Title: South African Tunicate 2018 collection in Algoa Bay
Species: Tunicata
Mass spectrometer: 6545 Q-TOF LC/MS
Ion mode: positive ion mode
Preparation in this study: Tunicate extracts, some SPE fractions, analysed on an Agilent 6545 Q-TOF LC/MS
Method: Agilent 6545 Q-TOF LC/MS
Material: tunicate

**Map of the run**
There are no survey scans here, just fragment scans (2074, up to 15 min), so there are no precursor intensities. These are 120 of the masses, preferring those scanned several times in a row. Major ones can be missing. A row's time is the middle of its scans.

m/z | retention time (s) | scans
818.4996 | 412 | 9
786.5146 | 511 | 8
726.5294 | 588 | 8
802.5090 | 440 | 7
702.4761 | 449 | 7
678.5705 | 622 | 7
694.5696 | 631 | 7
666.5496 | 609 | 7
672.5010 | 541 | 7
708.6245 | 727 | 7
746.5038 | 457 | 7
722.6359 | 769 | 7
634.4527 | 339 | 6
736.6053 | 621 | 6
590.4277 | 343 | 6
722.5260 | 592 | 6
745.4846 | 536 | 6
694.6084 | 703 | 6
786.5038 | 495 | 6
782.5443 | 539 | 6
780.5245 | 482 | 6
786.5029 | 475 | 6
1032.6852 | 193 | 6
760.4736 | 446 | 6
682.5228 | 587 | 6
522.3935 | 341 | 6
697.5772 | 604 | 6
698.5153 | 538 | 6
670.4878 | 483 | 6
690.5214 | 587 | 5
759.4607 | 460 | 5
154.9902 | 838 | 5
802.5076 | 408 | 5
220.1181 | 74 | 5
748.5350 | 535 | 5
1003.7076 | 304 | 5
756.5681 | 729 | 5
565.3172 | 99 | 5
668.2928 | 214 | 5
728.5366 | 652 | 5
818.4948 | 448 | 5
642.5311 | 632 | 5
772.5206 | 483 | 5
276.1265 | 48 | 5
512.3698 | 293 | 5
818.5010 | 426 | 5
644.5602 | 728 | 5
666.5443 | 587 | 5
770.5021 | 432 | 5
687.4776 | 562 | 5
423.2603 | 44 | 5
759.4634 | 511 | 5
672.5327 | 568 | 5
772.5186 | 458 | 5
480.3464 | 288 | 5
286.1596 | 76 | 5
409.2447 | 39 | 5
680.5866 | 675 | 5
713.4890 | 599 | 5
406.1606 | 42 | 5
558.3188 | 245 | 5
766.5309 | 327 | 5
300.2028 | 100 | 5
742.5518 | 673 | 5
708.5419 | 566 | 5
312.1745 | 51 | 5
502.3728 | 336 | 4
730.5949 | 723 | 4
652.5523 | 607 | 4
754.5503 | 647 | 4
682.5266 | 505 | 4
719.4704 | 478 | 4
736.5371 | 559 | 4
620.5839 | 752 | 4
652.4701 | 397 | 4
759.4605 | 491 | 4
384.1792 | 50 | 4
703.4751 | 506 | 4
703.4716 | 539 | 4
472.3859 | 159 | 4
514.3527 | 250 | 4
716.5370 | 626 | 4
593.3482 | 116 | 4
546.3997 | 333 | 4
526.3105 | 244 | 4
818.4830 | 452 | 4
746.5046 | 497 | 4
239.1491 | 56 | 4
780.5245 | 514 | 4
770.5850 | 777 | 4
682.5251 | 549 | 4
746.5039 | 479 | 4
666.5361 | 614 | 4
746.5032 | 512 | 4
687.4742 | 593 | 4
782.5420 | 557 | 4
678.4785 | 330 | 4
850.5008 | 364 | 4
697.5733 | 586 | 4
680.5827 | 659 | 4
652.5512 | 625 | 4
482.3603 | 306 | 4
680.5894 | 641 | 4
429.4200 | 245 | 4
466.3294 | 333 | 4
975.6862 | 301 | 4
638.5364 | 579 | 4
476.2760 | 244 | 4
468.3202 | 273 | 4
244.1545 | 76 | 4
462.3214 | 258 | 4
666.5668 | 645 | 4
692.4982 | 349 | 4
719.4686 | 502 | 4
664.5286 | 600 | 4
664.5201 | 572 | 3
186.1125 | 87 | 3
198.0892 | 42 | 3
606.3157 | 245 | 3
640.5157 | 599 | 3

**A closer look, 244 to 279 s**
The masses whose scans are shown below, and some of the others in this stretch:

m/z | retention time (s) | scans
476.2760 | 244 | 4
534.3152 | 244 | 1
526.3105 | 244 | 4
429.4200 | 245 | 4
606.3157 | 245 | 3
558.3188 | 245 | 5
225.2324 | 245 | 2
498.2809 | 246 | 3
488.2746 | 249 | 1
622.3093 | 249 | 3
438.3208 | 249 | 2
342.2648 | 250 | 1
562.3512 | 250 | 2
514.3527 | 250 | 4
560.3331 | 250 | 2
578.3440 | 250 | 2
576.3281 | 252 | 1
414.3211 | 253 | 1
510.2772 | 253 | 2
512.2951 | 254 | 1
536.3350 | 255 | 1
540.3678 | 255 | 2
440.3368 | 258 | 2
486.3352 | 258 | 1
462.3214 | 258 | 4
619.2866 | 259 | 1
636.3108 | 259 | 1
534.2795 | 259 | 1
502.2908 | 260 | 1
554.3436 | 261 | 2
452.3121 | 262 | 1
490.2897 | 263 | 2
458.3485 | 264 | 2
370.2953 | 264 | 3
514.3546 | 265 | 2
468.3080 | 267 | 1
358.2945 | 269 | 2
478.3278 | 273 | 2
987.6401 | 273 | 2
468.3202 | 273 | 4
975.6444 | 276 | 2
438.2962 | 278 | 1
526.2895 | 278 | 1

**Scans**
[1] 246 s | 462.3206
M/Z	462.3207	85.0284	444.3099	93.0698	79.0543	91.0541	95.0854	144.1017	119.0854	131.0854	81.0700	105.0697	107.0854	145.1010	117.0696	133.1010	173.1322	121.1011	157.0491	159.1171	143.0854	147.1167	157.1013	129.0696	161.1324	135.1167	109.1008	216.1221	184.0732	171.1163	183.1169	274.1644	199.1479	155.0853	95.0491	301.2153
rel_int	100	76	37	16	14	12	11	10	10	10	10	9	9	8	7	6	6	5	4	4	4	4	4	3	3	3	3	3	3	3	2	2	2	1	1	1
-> The ion is C27H44NO5+. Class: Fatty Acyls.
Peak assignments: 79.0543 C6H7+; 81.0700 C6H9+; 85.0284 C4H5O2+; 91.0541 C7H7+; 93.0698 C7H9+; 95.0854 C7H11+; 105.0697 C8H9+; 107.0854 C8H11+; 109.1008 C8H13+; 117.0696 C9H9+; 119.0854 C9H11+; 121.1011 C9H13+; 129.0696 C10H9+; 131.0854 C10H11+; 133.1010 C10H13+; 135.1167 C10H15+; 143.0854 C11H11+; 144.1017 C7H14NO2+; 145.1010 C11H13+; 147.1167 C11H15+; 157.0491 C7H9O4+; 157.1013 C12H13+; 159.1171 C12H15+; 161.1324 C12H17+; 173.1322 C13H17+; 216.1221 C10H18NO4+; 444.3099 C27H42NO4+ (loss of H2O); 462.3207 C27H44NO5+ (precursor)

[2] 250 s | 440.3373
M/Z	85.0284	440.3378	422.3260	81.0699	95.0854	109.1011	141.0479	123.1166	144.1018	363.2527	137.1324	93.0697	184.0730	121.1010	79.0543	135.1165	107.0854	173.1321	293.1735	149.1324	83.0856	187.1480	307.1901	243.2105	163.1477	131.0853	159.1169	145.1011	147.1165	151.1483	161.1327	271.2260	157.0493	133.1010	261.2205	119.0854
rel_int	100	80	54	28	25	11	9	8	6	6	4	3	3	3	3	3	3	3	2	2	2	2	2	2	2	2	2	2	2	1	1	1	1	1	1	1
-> Fragments are those of a acylcarnitine. Mass fits CAR 18:2;O, C25H45NO5, as [M+H]+.
Peak assignments: 81.0699 C6H9+; 85.0284 C4H5O2+; 95.0854 C7H11+; 109.1011 C8H13+; 123.1166 C9H15+; 137.1324 C10H17+; 144.1018 C7H14NO2+; 363.2527 C22H35O4+; 422.3260 C25H44NO4+ (loss of H2O); 440.3378 C25H46NO5+ (precursor)

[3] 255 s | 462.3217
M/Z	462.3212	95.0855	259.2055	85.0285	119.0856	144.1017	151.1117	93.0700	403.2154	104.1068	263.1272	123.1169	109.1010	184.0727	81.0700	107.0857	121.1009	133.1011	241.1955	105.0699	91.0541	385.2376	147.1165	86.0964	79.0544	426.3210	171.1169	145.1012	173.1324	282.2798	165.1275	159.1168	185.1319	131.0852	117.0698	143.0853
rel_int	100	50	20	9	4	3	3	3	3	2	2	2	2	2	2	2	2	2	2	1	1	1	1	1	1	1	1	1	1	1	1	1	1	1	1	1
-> Elutes with scan 2, and together they fit one molecule, C25H45NO5, as [M+H]+ there and [M+Na]+ here. Without that clue: The ion is C27H44NO5+.
Peak assignments: 85.0285 C4H5O2+; 93.0700 C7H9+; 95.0855 C7H11+; 104.1068 C5H14NO+; 119.0856 C9H11+; 144.1017 C7H14NO2+; 151.1117 C10H15O+; 259.2055 C18H27O+; 462.3212 C27H44NO5+ (precursor)

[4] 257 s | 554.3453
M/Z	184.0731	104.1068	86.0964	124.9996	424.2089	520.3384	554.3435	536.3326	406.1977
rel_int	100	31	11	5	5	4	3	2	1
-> A weak lead: PC 18:0;O, C26H52NO9P, [M+H]+.
Peak assignments: 86.0964 C5H12N+; 104.1068 C5H14NO+; 124.9996 C2H6O4P+; 424.2089 C18H35NO8P+; 554.3435 C26H53NO9P+ (precursor)

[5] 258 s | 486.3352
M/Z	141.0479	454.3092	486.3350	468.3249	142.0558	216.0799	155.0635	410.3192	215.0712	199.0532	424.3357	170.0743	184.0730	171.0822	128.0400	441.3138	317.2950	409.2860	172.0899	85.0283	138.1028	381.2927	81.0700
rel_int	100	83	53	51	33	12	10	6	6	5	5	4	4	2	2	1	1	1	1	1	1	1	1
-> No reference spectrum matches. Formula: undetermined. Losses from the precursor: H2O to 468.3249, CH4O to 454.3092.

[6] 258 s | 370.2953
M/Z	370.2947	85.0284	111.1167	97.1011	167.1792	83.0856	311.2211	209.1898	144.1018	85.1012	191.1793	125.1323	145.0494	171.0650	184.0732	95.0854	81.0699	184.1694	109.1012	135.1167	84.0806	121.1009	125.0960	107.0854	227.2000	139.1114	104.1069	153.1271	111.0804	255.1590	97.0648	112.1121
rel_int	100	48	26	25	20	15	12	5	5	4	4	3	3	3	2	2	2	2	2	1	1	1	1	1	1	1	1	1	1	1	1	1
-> acylcarnitine; CAR 14:1; C21H39NO4; [M+H]+.
Peak assignments: 83.0856 C6H11+; 85.0284 C4H5O2+; 85.1012 C6H13+; 95.0854 C7H11+; 97.1011 C7H13+; 111.1167 C8H15+; 125.1323 C9H17+; 144.1018 C7H14NO2+; 145.0494 C6H9O4+; 167.1792 C12H23+; 171.0650 C8H11O4+; 191.1793 C14H23+; 209.1898 C14H25O+; 311.2211 C18H31O4+ (loss of C3H9N); 370.2947 C21H40NO4+ (precursor)

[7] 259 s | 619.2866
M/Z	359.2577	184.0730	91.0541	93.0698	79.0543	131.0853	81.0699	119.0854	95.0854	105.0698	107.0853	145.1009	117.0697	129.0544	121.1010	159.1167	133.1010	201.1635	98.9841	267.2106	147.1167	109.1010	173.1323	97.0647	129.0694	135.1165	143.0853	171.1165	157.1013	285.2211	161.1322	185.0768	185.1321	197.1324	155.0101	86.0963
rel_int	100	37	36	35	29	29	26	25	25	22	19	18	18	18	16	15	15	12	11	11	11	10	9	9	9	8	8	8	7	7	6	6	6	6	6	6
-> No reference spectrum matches. Tentative formulas, best first: C29H48O12P+ 0.21; C34H44NaO9+ 0.13. By mass alone: 173.1323 C13H17+, 171.1165 C13H15+, 161.1322 C12H17+, 159.1167 C12H15+, 157.1013 C12H13+, 147.1167 C11H15+, 145.1009 C11H13+, 143.0853 C11H11+, 135.1165 C10H15+, 133.1010 C10H13+, 131.0853 C10H11+, 129.0694 C10H9+, 121.1010 C9H13+, 119.0854 C9H11+, 117.0697 C9H9+, 109.1010 C8H13+, 107.0853 C8H11+, 105.0698 C8H9+, 95.0854 C7H11+, 93.0698 C7H9+, 91.0541 C7H7+, 86.0963 C5H12N+, 81.0699 C6H9+, 79.0543 C6H7+.

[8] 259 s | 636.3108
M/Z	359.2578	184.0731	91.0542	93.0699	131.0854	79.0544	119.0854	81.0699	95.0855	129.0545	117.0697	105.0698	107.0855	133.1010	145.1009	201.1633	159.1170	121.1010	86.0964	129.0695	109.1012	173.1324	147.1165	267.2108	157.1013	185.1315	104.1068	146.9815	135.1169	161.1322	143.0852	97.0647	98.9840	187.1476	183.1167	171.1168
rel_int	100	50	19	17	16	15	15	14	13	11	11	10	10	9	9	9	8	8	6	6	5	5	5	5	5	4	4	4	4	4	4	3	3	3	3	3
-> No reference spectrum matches. Formula: undetermined. By mass alone: 173.1324 C13H17+, 159.1170 C12H15+, 147.1165 C11H15+, 145.1009 C11H13+, 133.1010 C10H13+, 131.0854 C10H11+, 129.0695 C10H9+, 121.1010 C9H13+, 119.0854 C9H11+, 117.0697 C9H9+, 109.1012 C8H13+, 107.0855 C8H11+, 105.0698 C8H9+, 95.0855 C7H11+, 93.0699 C7H9+, 91.0542 C7H7+, 86.0964 C5H12N+, 81.0699 C6H9+, 79.0544 C6H7+.

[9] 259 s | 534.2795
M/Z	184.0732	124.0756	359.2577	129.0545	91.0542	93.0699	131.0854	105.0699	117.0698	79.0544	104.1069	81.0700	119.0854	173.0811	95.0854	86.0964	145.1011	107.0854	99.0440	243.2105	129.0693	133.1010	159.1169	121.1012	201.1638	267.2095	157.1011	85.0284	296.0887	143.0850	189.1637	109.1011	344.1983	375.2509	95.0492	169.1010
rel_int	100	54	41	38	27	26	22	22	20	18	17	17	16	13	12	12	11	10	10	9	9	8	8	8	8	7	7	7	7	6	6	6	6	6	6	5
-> Best ion formula, uncertain: C23H46NNaO9P+. This ion alone may not settle the call.
Peak assignments: 79.0544 C6H7+; 81.0700 C6H9+; 85.0284 C4H5O2+; 86.0964 C5H12N+; 91.0542 C7H7+; 93.0699 C7H9+; 95.0492 C6H7O+; 95.0854 C7H11+; 99.0440 C5H7O2+; 104.1069 C5H14NO+; 105.0699 C8H9+; 107.0854 C8H11+; 109.1011 C8H13+; 117.0698 C9H9+; 119.0854 C9H11+; 121.1012 C9H13+; 124.0756 C7H10NO+; 129.0545 C6H9O3+; 129.0693 C10H9+; 131.0854 C10H11+; 133.1010 C10H13+; 143.0850 C11H11+; 145.1011 C11H13+; 157.1011 C12H13+; 159.1169 C12H15+; 169.1010 C13H13+; 173.0811 C8H13O4+; 189.1637 C14H21+; 201.1638 C15H21+; 243.2105 C18H27+; 344.1983 C17H31NO4P+

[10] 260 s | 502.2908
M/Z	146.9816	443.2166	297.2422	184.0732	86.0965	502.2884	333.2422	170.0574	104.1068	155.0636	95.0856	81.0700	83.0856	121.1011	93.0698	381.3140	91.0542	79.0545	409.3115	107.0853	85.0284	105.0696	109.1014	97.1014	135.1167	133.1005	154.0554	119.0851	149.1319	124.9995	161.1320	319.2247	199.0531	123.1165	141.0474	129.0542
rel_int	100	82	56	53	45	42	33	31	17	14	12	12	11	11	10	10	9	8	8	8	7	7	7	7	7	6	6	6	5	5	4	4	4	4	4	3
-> A weak lead: LPC 15:1, C23H46NO7P, [M+Na]+.
Peak assignments: 79.0545 C6H7+; 81.0700 C6H9+; 83.0856 C6H11+; 85.0284 C4H5O2+; 86.0965 C5H12N+; 91.0542 C7H7+; 93.0698 C7H9+; 95.0856 C7H11+; 97.1014 C7H13+; 104.1068 C5H14NO+; 105.0696 C8H9+; 107.0853 C8H11+; 109.1014 C8H13+; 119.0851 C9H11+; 121.1011 C9H13+; 133.1005 C10H13+; 135.1167 C10H15+; 146.9816 C2H5NaO4P+; 149.1319 C11H17+; 161.1320 C12H17+; 297.2422 C18H33O3+; 333.2422 C21H33O3+; 381.3140 C20H46O4P+; 443.2166 C20H37NaO7P+ (loss of C3H9N); 502.2884 C23H46NNaO7P+ (precursor)

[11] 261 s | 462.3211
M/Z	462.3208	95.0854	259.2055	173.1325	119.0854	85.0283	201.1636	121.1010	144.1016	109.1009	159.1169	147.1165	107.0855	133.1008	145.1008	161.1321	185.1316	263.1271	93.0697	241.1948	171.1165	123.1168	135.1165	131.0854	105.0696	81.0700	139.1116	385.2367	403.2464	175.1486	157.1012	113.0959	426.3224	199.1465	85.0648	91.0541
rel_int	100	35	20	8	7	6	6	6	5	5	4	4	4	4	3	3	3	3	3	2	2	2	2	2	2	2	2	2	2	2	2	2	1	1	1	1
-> Comes out with scan 2, and together they fit one molecule, C25H45NO5, as [M+H]+ there and [M+Na]+ here. Going by this scan only: The ion is C27H44NO5+.
Peak assignments: 81.0700 C6H9+; 85.0283 C4H5O2+; 93.0697 C7H9+; 95.0854 C7H11+; 105.0696 C8H9+; 107.0855 C8H11+; 109.1009 C8H13+; 113.0959 C7H13O+; 119.0854 C9H11+; 121.1010 C9H13+; 123.1168 C9H15+; 131.0854 C10H11+; 133.1008 C10H13+; 135.1165 C10H15+; 139.1116 C9H15O+; 144.1016 C7H14NO2+; 145.1008 C11H13+; 147.1165 C11H15+; 157.1012 C12H13+; 159.1169 C12H15+; 161.1321 C12H17+; 171.1165 C13H15+; 173.1325 C13H17+; 175.1486 C13H19+; 185.1316 C14H17+; 201.1636 C15H21+; 241.1948 C18H25+; 259.2055 C18H27O+; 263.1271 C15H19O4+; 385.2367 C24H33O4+; 403.2464 C24H35O5+ (loss of C3H9N); 462.3208 C27H44NO5+ (precursor)

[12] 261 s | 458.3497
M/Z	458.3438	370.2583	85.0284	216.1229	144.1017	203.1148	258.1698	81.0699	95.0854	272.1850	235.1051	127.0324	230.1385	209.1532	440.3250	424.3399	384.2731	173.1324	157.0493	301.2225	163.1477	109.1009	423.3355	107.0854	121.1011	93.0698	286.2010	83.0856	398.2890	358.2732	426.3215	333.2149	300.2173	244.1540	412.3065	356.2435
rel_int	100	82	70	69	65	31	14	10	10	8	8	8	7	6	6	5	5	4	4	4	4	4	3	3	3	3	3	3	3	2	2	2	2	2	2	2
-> CAR 18:1;O2, C25H47NO6, [M+H]+; acylcarnitine by its class-specific fragments.
Peak assignments: 81.0699 C6H9+; 85.0284 C4H5O2+; 95.0854 C7H11+; 109.1009 C8H13+; 144.1017 C7H14NO2+; 157.0493 C7H9O4+; 163.1477 C12H19+; 173.1324 C13H17+; 209.1532 C13H21O2+; 216.1229 C10H18NO4+; 230.1385 C11H20NO4+; 258.1698 C13H24NO4+; 272.1850 C14H26NO4+; 370.2583 C20H36NO5+ (loss of C5H12O); 384.2731 C21H38NO5+ (loss of C4H10O); 458.3438 C25H48NO6+ (precursor)

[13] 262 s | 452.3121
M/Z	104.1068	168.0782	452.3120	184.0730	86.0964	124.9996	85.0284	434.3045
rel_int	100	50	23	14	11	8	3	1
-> Likely formula C22H46NO6P ([M+H]+, ion C22H47NO6P+). Class: Glycerophospholipids.
Peak assignments: 86.0964 C5H12N+; 104.1068 C5H14NO+; 124.9996 C2H6O4P+; 168.0782 C5H15NO3P+; 452.3120 C22H47NO6P+ (precursor)

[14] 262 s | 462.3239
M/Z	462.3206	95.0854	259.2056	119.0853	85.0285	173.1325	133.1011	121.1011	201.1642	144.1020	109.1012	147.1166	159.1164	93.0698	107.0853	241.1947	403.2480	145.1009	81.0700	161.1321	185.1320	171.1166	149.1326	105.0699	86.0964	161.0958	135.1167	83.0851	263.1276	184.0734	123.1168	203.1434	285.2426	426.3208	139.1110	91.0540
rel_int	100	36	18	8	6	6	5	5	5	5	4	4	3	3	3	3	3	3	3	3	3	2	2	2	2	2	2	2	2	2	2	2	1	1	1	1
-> Appears at about the same time as scan 2, and together they fit one molecule, C25H45NO5, as [M+H]+ there and [M+Na]+ here. Without that clue: Likely formula C27H43NO5 ([M+H]+, ion C27H44NO5+).
Peak assignments: 81.0700 C6H9+; 83.0851 C6H11+; 85.0285 C4H5O2+; 86.0964 C5H12N+; 93.0698 C7H9+; 95.0854 C7H11+; 105.0699 C8H9+; 107.0853 C8H11+; 109.1012 C8H13+; 119.0853 C9H11+; 121.1011 C9H13+; 123.1168 C9H15+; 133.1011 C10H13+; 135.1167 C10H15+; 144.1020 C7H14NO2+; 145.1009 C11H13+; 147.1166 C11H15+; 149.1326 C11H17+; 159.1164 C12H15+; 161.0958 C11H13O+; 161.1321 C12H17+; 171.1166 C13H15+; 173.1325 C13H17+; 185.1320 C14H17+; 201.1642 C15H21+; 203.1434 C14H19O+; 241.1947 C18H25+; 259.2056 C18H27O+; 263.1276 C15H19O4+; 285.2426 C17H33O3+; 403.2480 C24H35O5+ (loss of C3H9N); 462.3206 C27H44NO5+ (precursor)

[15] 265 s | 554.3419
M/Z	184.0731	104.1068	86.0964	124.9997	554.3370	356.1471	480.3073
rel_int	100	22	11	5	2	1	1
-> A weak lead: PC 18:0;O, C26H52NO9P, [M+H]+.
Peak assignments: 86.0964 C5H12N+; 104.1068 C5H14NO+; 124.9997 C2H6O4P+

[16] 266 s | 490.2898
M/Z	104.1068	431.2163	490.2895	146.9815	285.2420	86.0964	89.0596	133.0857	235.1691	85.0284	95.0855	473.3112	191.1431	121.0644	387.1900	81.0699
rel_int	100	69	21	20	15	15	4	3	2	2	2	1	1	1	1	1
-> Lipid LPC 14:0 (C22H46NO7P, [M+Na]+), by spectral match.
Peak assignments: 86.0964 C5H12N+; 104.1068 C5H14NO+; 146.9815 C2H5NaO4P+; 285.2420 C17H33O3+; 387.1900 C17H33NaO6P+; 431.2163 C19H37NaO7P+ (loss of C3H9N); 490.2895 C22H46NNaO7P+ (precursor)

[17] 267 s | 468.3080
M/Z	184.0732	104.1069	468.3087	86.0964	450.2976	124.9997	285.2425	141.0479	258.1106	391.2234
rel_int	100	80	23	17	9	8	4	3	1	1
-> Comes out with scan 16, and together they fit one molecule, C22H46NO7P, as [M+Na]+ there and [M+H]+ here. Level 3: LPC 14:0 | C22H46NO7P | [M+H]+.
Peak assignments: 86.0964 C5H12N+; 104.1069 C5H14NO+; 124.9997 C2H6O4P+; 450.2976 C22H45NO6P+ (loss of H2O); 468.3087 C22H47NO7P+ (precursor)

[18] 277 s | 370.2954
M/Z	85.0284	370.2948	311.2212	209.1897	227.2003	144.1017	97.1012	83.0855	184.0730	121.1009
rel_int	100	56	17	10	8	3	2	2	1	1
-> Fragments are those of a acylcarnitine. Mass fits CAR 14:1, C21H39NO4, as [M+H]+.
Peak assignments: 85.0284 C4H5O2+; 209.1897 C14H25O+; 227.2003 C14H27O2+; 311.2212 C18H31O4+ (loss of C3H9N); 370.2948 C21H40NO4+ (precursor)

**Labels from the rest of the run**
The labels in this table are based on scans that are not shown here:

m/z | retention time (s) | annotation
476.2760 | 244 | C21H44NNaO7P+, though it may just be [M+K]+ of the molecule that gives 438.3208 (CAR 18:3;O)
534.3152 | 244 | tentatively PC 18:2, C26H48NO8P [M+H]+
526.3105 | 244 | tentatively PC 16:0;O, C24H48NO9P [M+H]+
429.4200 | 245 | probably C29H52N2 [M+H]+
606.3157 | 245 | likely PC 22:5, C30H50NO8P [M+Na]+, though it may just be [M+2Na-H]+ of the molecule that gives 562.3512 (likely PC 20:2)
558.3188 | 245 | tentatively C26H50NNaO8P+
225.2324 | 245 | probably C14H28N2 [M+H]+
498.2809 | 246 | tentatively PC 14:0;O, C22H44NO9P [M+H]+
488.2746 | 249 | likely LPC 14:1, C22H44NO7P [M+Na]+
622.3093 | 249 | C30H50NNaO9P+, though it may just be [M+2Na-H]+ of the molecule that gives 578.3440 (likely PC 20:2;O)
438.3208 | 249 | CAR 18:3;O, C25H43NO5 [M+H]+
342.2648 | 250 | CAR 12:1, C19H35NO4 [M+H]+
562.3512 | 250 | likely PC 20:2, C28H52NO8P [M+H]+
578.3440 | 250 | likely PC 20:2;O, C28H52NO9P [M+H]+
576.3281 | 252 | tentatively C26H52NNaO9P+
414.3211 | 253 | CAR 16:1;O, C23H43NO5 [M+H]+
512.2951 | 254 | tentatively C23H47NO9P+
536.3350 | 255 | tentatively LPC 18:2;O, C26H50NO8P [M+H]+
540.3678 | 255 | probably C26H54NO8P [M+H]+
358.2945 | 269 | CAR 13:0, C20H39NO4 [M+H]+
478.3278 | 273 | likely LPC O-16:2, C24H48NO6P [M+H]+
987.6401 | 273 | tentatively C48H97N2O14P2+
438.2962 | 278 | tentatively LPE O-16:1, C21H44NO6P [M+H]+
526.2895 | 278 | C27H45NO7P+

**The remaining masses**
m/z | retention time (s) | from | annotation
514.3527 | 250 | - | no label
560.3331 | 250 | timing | probably [M+H-H2O]+ of the molecule that gives 578.3440 (likely PC 20:2;O)
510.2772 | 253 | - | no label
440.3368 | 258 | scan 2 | CAR 18:2;O, C25H45NO5 [M+H]+
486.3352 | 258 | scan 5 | no label
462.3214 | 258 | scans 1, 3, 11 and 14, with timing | probably C27H43NO5 [M+H]+, though it may just be [M+Na]+ of the molecule that gives 440.3368 (CAR 18:2;O)
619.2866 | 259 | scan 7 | no label
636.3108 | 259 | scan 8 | no label
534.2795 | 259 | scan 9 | tentatively C23H46NNaO9P+
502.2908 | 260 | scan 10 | tentatively LPC 15:1, C23H46NO7P [M+Na]+
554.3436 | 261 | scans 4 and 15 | tentatively PC 18:0;O, C26H52NO9P [M+H]+
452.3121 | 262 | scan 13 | probably C22H46NO6P [M+H]+
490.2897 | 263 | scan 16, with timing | probably [M+Na]+ of the molecule that gives 468.3080 (LPC 14:0)
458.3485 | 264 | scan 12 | CAR 18:1;O2, C25H47NO6 [M+H]+
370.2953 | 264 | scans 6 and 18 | CAR 14:1, C21H39NO4 [M+H]+
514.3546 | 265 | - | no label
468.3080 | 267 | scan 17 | LPC 14:0, C22H46NO7P [M+H]+
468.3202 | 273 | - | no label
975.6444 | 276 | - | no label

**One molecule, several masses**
- At 250 s, 2 masses probably come from one molecule, likely PC 20:2;O (C28H52NO9P): 578.3440 [M+H]+ and 560.3331 [M+H-H2O]+.
- At 267 s, 2 masses probably come from one molecule, LPC 14:0 (C22H46NO7P): 468.3080 [M+H]+ and 490.2897 [M+Na]+.